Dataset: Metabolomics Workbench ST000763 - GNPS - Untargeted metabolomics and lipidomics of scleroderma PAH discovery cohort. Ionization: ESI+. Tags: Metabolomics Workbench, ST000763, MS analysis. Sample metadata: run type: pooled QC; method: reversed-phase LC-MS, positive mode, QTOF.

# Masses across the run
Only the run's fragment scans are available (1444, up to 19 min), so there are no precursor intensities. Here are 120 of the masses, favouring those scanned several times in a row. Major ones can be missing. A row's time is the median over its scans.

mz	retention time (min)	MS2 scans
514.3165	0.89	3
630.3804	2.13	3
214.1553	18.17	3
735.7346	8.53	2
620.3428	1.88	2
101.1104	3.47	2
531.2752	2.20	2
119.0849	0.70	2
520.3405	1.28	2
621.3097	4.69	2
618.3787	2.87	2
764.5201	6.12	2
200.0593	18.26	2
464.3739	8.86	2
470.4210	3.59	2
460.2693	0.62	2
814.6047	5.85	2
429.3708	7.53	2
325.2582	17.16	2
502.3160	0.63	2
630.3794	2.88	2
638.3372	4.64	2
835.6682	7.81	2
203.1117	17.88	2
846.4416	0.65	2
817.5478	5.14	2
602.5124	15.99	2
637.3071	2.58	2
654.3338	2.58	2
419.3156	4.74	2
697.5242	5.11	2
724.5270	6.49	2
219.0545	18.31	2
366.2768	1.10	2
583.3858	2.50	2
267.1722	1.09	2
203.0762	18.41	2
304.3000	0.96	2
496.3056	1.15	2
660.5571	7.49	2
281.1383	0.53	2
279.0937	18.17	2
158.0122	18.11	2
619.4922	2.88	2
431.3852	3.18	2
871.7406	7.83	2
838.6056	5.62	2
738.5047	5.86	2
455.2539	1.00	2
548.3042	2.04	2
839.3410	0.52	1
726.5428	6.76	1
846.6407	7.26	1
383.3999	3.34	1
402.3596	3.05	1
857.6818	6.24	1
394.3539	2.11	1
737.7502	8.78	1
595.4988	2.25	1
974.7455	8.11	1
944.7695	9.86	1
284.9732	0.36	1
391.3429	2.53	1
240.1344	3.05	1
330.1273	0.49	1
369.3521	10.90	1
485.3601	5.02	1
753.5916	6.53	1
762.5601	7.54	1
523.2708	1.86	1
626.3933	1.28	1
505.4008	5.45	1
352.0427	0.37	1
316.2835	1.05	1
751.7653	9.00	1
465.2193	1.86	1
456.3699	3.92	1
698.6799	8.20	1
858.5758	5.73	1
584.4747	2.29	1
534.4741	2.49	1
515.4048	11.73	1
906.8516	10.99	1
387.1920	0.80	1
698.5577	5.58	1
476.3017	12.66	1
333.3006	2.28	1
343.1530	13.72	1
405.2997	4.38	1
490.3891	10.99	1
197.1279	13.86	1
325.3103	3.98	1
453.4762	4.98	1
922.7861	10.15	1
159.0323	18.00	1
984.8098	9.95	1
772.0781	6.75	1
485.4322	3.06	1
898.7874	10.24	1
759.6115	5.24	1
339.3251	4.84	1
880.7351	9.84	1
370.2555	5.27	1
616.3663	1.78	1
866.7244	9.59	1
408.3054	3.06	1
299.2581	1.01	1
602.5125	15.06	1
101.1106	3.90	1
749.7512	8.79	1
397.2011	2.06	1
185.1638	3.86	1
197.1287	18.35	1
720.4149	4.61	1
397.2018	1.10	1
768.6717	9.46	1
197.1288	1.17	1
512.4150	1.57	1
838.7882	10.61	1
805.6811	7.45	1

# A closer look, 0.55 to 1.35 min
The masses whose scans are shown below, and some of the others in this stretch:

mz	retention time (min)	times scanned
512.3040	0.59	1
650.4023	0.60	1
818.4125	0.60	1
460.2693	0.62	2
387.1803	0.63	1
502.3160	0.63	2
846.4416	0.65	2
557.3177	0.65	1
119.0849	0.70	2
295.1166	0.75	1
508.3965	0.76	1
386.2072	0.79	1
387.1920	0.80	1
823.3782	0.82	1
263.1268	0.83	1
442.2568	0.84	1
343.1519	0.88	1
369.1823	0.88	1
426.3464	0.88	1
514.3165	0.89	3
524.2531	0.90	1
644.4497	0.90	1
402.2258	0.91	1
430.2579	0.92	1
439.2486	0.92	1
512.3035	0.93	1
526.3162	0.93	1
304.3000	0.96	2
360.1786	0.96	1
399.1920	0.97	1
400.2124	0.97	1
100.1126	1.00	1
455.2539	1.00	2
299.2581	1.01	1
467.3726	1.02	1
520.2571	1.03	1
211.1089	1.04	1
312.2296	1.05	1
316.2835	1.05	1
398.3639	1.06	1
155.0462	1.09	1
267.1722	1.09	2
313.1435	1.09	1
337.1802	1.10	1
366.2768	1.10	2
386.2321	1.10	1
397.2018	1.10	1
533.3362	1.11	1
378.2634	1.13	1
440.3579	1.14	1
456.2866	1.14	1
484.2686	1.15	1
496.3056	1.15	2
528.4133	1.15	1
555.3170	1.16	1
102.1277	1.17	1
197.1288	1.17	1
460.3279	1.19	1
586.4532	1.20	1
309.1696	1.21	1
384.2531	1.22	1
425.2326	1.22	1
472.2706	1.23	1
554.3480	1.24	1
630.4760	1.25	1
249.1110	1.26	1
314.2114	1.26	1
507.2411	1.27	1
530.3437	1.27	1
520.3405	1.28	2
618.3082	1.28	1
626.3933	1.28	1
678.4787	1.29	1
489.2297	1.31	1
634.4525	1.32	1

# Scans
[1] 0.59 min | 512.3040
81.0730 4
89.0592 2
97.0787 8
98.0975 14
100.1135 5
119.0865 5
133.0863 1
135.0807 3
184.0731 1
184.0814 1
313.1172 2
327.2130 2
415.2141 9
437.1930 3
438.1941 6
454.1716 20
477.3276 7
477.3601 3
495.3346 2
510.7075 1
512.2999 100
Low-mass fragments fit 119.0865 C9H11+, 98.0975 C6H12N+, 89.0592 C4H9O2+. No confident formula. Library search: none.

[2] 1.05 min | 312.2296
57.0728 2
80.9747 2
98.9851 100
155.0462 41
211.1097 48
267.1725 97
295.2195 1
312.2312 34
Ion C14H35NO4P+, likely [M+NH4]+ of C14H31O4P; structure open.
Candidates for C14H31O4P [M+NH4]+, with the chance of each: dibutyl hexyl phosphate, CCCCCCOP(=O)(OCCCC)OCCCC (0.11) | butyl ethyl octyl phosphate, CCCCCCCCOP(=O)(OCC)OCCCC (0.04) | other (0.85)
Fragment ions: 98.9851 H4O4P+ | 155.0462 C4H12O4P+ | 211.1097 C8H20O4P+ | 267.1725 C12H28O4P+ | 312.2312 precursor

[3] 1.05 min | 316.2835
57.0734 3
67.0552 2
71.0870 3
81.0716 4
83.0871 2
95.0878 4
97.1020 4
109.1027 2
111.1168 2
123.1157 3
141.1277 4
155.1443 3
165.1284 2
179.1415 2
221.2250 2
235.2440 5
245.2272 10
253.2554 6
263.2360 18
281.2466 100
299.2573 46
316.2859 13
Best ion formula, uncertain: C18H38NO3+. A better scan would help confirm this.

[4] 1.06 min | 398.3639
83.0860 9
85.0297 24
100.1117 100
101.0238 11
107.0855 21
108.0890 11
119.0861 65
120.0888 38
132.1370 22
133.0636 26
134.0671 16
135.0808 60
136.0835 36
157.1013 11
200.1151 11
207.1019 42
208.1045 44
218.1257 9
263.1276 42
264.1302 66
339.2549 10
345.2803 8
The ion is C24H48NO3+. A better scan would help confirm this.

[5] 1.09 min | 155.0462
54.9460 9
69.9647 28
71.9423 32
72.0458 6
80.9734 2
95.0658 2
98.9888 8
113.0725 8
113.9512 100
Likely inorganic or metal-containing ion.

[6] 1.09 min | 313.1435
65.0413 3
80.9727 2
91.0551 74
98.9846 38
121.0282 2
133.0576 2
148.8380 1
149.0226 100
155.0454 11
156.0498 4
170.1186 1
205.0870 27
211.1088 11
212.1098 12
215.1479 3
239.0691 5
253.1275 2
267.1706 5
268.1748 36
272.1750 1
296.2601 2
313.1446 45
The ion is C19H21O4+. A better scan would help confirm this.

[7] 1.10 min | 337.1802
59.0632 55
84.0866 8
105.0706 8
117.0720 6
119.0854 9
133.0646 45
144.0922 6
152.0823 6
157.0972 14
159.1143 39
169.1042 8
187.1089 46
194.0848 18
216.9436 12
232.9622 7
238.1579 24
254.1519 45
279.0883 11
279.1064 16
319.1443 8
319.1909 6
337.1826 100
Best ion formula, uncertain: C22H25O3+.

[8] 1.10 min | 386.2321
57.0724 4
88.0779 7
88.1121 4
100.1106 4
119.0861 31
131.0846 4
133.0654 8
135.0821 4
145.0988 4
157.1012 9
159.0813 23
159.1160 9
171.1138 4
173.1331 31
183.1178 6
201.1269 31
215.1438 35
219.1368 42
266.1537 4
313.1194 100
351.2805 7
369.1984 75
Low-mass fragments fit 173.1331 C13H17+, 157.1012 C12H13+, 119.0861 C9H11+. No confident formula. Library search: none.

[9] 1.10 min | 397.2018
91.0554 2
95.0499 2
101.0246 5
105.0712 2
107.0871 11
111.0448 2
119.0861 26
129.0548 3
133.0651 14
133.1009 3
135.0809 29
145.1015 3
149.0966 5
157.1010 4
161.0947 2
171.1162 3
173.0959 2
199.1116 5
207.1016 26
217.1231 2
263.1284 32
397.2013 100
Best ion formula, uncertain: C24H29O5+.
Candidates for C24H30O6 [M+H-H2O]+, with the chance of each: Dimethyldibenzylidene sorbitol, Cc1ccc(C2OC3COC(c4ccc(C)c(C)c4)OC3C(C(O)CO)O2)cc1C (0.10) | Cc1cc(C)cc(C2OC3COC(c4cc(C)cc(C)c4)OC3C(C(O)CO)O2)c1 (0.03) | other (0.87)
Fragment ions: 91.0554 C7H7+ | 95.0499 C6H7O+ | 101.0246 C4H5O3+ | 111.0448 C6H7O2+ | 119.0861 C9H11+ | 129.0548 C6H9O3+ | 133.0651 C9H9O+ | 133.1009 C10H13+ | 135.0809 C9H11O+ | 145.1015 C11H13+ | 149.0966 C10H13O+ | 157.1010 C12H13+ | 173.0959 C12H13O+ | 199.1116 C14H15O+ | 207.1016 C12H15O3+ | 217.1231 C14H17O2+ | 263.1284 C15H19O4+ | 397.2013 precursor

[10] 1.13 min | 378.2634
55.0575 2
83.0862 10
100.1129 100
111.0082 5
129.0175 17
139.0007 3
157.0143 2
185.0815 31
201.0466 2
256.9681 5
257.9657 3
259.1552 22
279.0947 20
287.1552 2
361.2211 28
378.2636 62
Ion C22H36NO4+, likely [M+H]+ of C22H35NO4; structure open. A better scan would help confirm this.
Candidates for C22H35NO4 [M+H]+, with the chance of each: CCCCCCCCOC(=O)c1ccccc1C(=O)OCCN(CC)CC (0.14) | other (0.86)
Fragment ions: 83.0862 C6H11+ | 100.1129 C6H14N+ | 111.0082 C5H3O3+ | 185.0815 C9H13O4+ | 378.2636 precursor

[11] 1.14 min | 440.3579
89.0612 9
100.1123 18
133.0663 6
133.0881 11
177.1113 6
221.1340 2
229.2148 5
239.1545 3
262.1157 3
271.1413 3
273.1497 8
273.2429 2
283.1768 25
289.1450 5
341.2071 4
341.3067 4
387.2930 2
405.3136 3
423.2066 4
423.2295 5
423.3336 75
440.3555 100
Neutral losses: NH3 to 423.3336. Low-mass fragments fit 100.1123 C6H14N+. No confident formula. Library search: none.

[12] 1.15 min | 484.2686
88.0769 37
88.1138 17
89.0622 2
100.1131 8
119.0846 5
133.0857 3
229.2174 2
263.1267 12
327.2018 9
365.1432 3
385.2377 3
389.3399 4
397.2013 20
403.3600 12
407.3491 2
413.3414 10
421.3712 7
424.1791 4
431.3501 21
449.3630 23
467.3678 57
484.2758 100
Low-mass fragments fit 100.1131 C6H14N+, 88.0769 C4H10NO+. No confident formula. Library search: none.

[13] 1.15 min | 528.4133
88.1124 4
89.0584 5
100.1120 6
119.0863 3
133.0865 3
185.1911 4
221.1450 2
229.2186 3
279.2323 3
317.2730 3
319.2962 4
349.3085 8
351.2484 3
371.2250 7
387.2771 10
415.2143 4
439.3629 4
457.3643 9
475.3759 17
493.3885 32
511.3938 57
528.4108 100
Best ion formula, uncertain: C26H58NO9+. A better scan would help confirm this.

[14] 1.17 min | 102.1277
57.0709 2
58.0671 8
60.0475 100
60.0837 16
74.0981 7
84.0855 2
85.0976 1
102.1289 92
Best ion formula, uncertain: C6H16N+.

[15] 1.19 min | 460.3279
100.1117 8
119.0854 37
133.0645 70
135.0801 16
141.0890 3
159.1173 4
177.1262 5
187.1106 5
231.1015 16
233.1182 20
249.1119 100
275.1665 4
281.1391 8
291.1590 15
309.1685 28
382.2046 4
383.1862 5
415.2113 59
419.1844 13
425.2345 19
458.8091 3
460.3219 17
Low-mass fragments fit 119.0854 C9H11+, 100.1117 C6H14N+. No confident formula. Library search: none.

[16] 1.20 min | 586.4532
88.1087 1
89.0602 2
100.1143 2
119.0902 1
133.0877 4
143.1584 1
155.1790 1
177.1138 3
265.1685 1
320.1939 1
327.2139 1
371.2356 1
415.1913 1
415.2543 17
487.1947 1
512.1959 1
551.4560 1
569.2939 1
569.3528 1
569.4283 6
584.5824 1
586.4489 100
Neutral losses: NH3 to 569.4283. Low-mass fragments fit 89.0602 C4H9O2+. No confident formula. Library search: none.

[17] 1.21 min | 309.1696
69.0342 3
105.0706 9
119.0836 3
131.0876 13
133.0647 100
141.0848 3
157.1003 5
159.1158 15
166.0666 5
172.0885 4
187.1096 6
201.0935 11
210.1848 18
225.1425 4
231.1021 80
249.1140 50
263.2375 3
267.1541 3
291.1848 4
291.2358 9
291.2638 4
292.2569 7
Best ion formula, uncertain: C17H25O5+. A better scan would help confirm this.
Fragment ions: 105.0706 C8H9+ | 133.0647 C9H9O+ | 231.1021 C14H15O3+ | 249.1140 C14H17O4+

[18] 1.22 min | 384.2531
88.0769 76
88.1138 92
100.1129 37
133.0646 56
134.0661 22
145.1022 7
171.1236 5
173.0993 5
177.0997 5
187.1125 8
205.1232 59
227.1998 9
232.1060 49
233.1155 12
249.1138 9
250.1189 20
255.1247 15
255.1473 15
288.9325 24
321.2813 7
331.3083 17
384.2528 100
Low-mass fragments fit 171.1236 C7H15N4O+, 145.1022 C11H13+, 100.1129 C6H14N+. No confident formula. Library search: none.

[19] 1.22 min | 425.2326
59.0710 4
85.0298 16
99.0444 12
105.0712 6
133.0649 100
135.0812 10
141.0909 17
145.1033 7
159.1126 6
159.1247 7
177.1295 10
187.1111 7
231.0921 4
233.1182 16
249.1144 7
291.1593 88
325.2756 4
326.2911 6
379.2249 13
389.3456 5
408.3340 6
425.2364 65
Best ion formula, uncertain: C26H33O5+. A better scan would help confirm this.
Fragment ions: 99.0444 C5H7O2+ | 133.0649 C9H9O+ | 135.0812 C9H11O+ | 141.0909 C8H13O2+ | 233.1182 C14H17O3+ | 291.1593 C17H23O4+ | 425.2364 precursor

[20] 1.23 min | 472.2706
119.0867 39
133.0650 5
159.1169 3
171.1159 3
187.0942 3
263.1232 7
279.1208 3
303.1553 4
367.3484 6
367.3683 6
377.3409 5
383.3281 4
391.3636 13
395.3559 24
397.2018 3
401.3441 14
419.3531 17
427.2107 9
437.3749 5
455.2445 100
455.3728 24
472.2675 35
Neutral losses: NH3 to 455.2445. Low-mass fragments fit 119.0867 C9H11+. Ranked ion formulas (unconfirmed): C27H38NO6+ 0.33. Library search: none.

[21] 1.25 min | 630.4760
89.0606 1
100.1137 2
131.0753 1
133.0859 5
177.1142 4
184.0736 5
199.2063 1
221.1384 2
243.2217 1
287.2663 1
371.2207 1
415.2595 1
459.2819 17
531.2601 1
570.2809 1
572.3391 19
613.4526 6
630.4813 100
Ion C31H68NO11+, likely [M+NH4]+ of C31H64O11; structure open. Likely class: Organooxygen compounds.
Candidates for C31H64O11 [M+NH4]+, with the chance of each: CCCCCCCCCCCOCCOCCOCCOCCOCCOCCOCCOCCOCCOCCO (0.48) | CCCCCC(CCCCC)OCCOCCOCCOCCOCCOCCOCCOCCOCCOCCO (0.03) | other (0.49)
Fragment ions: 89.0606 C4H9O2+ | 133.0859 C6H13O3+ | 221.1384 C10H21O5+ | 459.2819 C20H43O11+ | 613.4526 C31H65O11+ | 630.4813 precursor

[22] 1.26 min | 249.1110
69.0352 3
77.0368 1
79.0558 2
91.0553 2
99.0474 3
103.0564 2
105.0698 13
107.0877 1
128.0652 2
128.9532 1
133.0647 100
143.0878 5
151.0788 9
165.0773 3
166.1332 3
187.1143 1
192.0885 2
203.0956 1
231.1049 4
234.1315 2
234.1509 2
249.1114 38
Best ion formula, uncertain: C14H17O4+. A better scan would help confirm this.
Fragment ions: 105.0698 C8H9+ | 133.0647 C9H9O+ | 249.1114 precursor

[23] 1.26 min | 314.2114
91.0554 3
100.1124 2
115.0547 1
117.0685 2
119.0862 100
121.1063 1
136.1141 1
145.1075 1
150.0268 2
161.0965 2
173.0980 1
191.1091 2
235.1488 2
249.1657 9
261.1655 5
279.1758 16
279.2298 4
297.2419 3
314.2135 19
Ion C20H28NO2+, likely [M+NH4]+ of C20H24O2; structure open.
Fragment ions: 119.0862 C9H11+ | 249.1657 C19H21+ | 261.1655 C20H21+ | 279.1758 C20H23O+ | 314.2135 precursor

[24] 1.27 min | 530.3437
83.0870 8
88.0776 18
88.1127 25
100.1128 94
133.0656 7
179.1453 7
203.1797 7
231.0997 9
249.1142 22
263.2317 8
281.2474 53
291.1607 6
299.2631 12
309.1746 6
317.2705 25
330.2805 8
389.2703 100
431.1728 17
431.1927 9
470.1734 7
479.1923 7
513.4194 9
Low-mass fragments fit 100.1128 C6H14N+, 88.1127 C5H14N+. No confident formula. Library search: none.

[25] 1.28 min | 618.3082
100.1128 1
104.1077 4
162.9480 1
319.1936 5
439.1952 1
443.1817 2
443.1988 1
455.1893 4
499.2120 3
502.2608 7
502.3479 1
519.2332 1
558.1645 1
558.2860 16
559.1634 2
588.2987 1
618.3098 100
Neutral losses: C2H4O2 to 558.2860. Low-mass fragments fit 104.1077 C5H14NO+. Often a marker: 104.1077 (choline); isomers are possible. No confident formula. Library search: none.

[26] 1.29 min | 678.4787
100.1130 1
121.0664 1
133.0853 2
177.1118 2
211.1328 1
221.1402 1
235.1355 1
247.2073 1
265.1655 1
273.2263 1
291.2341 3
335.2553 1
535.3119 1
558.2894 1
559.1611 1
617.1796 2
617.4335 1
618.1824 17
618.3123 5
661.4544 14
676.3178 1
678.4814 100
Best ion formula, uncertain: C35H68NO11+.

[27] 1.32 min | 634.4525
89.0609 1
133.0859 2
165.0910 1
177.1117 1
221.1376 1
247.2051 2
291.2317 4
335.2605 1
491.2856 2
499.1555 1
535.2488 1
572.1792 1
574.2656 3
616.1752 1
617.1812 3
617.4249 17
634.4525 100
[M+NH4]+ of C33H60O10; best candidate, uncertain: Nonoxynol-9, CCCCCCCCCc1ccc(OCCOCCOCCOCCOCCOCCOCCOCCOCCO)cc1.
Candidates for C33H60O10 [M+NH4]+, with the chance of each: Nonoxynol-9, CCCCCCCCCc1ccc(OCCOCCOCCOCCOCCOCCOCCOCCOCCO)cc1 (0.63) | CCC(C)CCC(CC)c1ccc(OCCOCCOCCOCCOCCOCCOCCOCCOCCO)cc1 (0.07) | CCC(C)CC(C)(CC)c1ccc(OCCOCCOCCOCCOCCOCCOCCOCCOCCO)cc1 (0.06) | CCCCCCC(C)(C)c1ccc(OCCOCCOCCOCCOCCOCCOCCOCCOCCO)cc1 (0.04) | other (0.20)
Fragment ions: 89.0609 C4H9O2+ | 133.0859 C6H13O3+ | 177.1117 C8H17O4+ | 247.2051 C17H27O+ | 291.2317 C19H31O2+ | 335.2605 C21H35O3+ | 491.2856 C24H43O10+ | 617.4249 C33H61O10+ | 634.4525 precursor

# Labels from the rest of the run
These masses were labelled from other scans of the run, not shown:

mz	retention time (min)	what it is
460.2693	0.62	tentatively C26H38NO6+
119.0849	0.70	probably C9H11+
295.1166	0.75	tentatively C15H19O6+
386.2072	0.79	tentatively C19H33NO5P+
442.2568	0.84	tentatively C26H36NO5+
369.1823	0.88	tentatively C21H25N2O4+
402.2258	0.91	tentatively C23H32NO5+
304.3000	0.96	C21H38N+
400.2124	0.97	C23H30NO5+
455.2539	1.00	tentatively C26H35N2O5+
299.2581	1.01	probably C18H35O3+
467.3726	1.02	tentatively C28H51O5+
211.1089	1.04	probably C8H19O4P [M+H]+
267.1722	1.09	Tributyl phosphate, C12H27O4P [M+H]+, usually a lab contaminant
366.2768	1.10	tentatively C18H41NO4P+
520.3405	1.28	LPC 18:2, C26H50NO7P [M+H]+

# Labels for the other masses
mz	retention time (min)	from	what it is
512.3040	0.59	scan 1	unassigned
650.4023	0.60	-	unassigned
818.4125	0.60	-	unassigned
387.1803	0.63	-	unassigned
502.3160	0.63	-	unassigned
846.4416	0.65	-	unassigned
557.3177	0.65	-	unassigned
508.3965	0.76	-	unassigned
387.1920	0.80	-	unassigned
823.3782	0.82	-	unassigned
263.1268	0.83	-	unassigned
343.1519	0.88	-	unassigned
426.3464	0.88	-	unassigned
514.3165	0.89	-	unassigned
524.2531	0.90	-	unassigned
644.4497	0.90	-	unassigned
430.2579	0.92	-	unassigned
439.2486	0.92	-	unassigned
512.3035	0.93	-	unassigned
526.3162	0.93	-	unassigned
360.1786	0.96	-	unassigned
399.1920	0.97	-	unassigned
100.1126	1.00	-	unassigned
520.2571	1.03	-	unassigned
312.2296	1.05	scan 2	probably C14H31O4P [M+NH4]+
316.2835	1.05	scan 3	tentatively C18H38NO3+
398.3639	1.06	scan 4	probably C24H48NO3+
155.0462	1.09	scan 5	probably an inorganic or metal-containing ion
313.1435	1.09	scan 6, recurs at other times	probably C19H21O4+ (perhaps background, or a peak's tail)
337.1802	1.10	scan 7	tentatively C22H25O3+
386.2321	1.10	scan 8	unassigned
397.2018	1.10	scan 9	tentatively C24H29O5+
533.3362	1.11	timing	probably [2M+H]+ of the molecule that gives 267.1722 (Tributyl phosphate), usually a lab contaminant
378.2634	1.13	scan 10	probably C22H35NO4 [M+H]+
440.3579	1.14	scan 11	unassigned
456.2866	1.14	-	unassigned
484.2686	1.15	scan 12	unassigned
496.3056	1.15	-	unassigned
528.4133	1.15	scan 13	tentatively C26H58NO9+
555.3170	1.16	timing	probably [2M+Na]+ of the molecule that gives 267.1722 (Tributyl phosphate), usually a lab contaminant
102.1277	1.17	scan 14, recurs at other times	tentatively C6H16N+ (perhaps background, or a peak's tail)
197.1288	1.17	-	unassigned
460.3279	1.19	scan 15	unassigned
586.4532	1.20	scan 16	unassigned
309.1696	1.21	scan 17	tentatively C17H25O5+
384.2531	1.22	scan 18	unassigned
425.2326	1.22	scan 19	tentatively C26H33O5+
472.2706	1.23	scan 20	unassigned
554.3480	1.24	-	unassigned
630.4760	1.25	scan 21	probably C31H64O11 [M+NH4]+
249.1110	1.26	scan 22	tentatively C14H17O4+
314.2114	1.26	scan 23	probably C20H24O2 [M+NH4]+
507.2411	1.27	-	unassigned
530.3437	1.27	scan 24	unassigned
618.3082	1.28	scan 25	unassigned
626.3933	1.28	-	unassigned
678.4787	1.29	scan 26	tentatively C35H68NO11+
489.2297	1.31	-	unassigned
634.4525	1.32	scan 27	tentatively Nonoxynol-9, C33H60O10 [M+NH4]+, usually a lab contaminant

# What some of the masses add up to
- At 1.09 min, 3 masses probably come from one molecule, Tributyl phosphate (C12H27O4P), usually a lab contaminant: 267.1722 [M+H]+, 533.3362 [2M+H]+ and 555.3170 [2M+Na]+.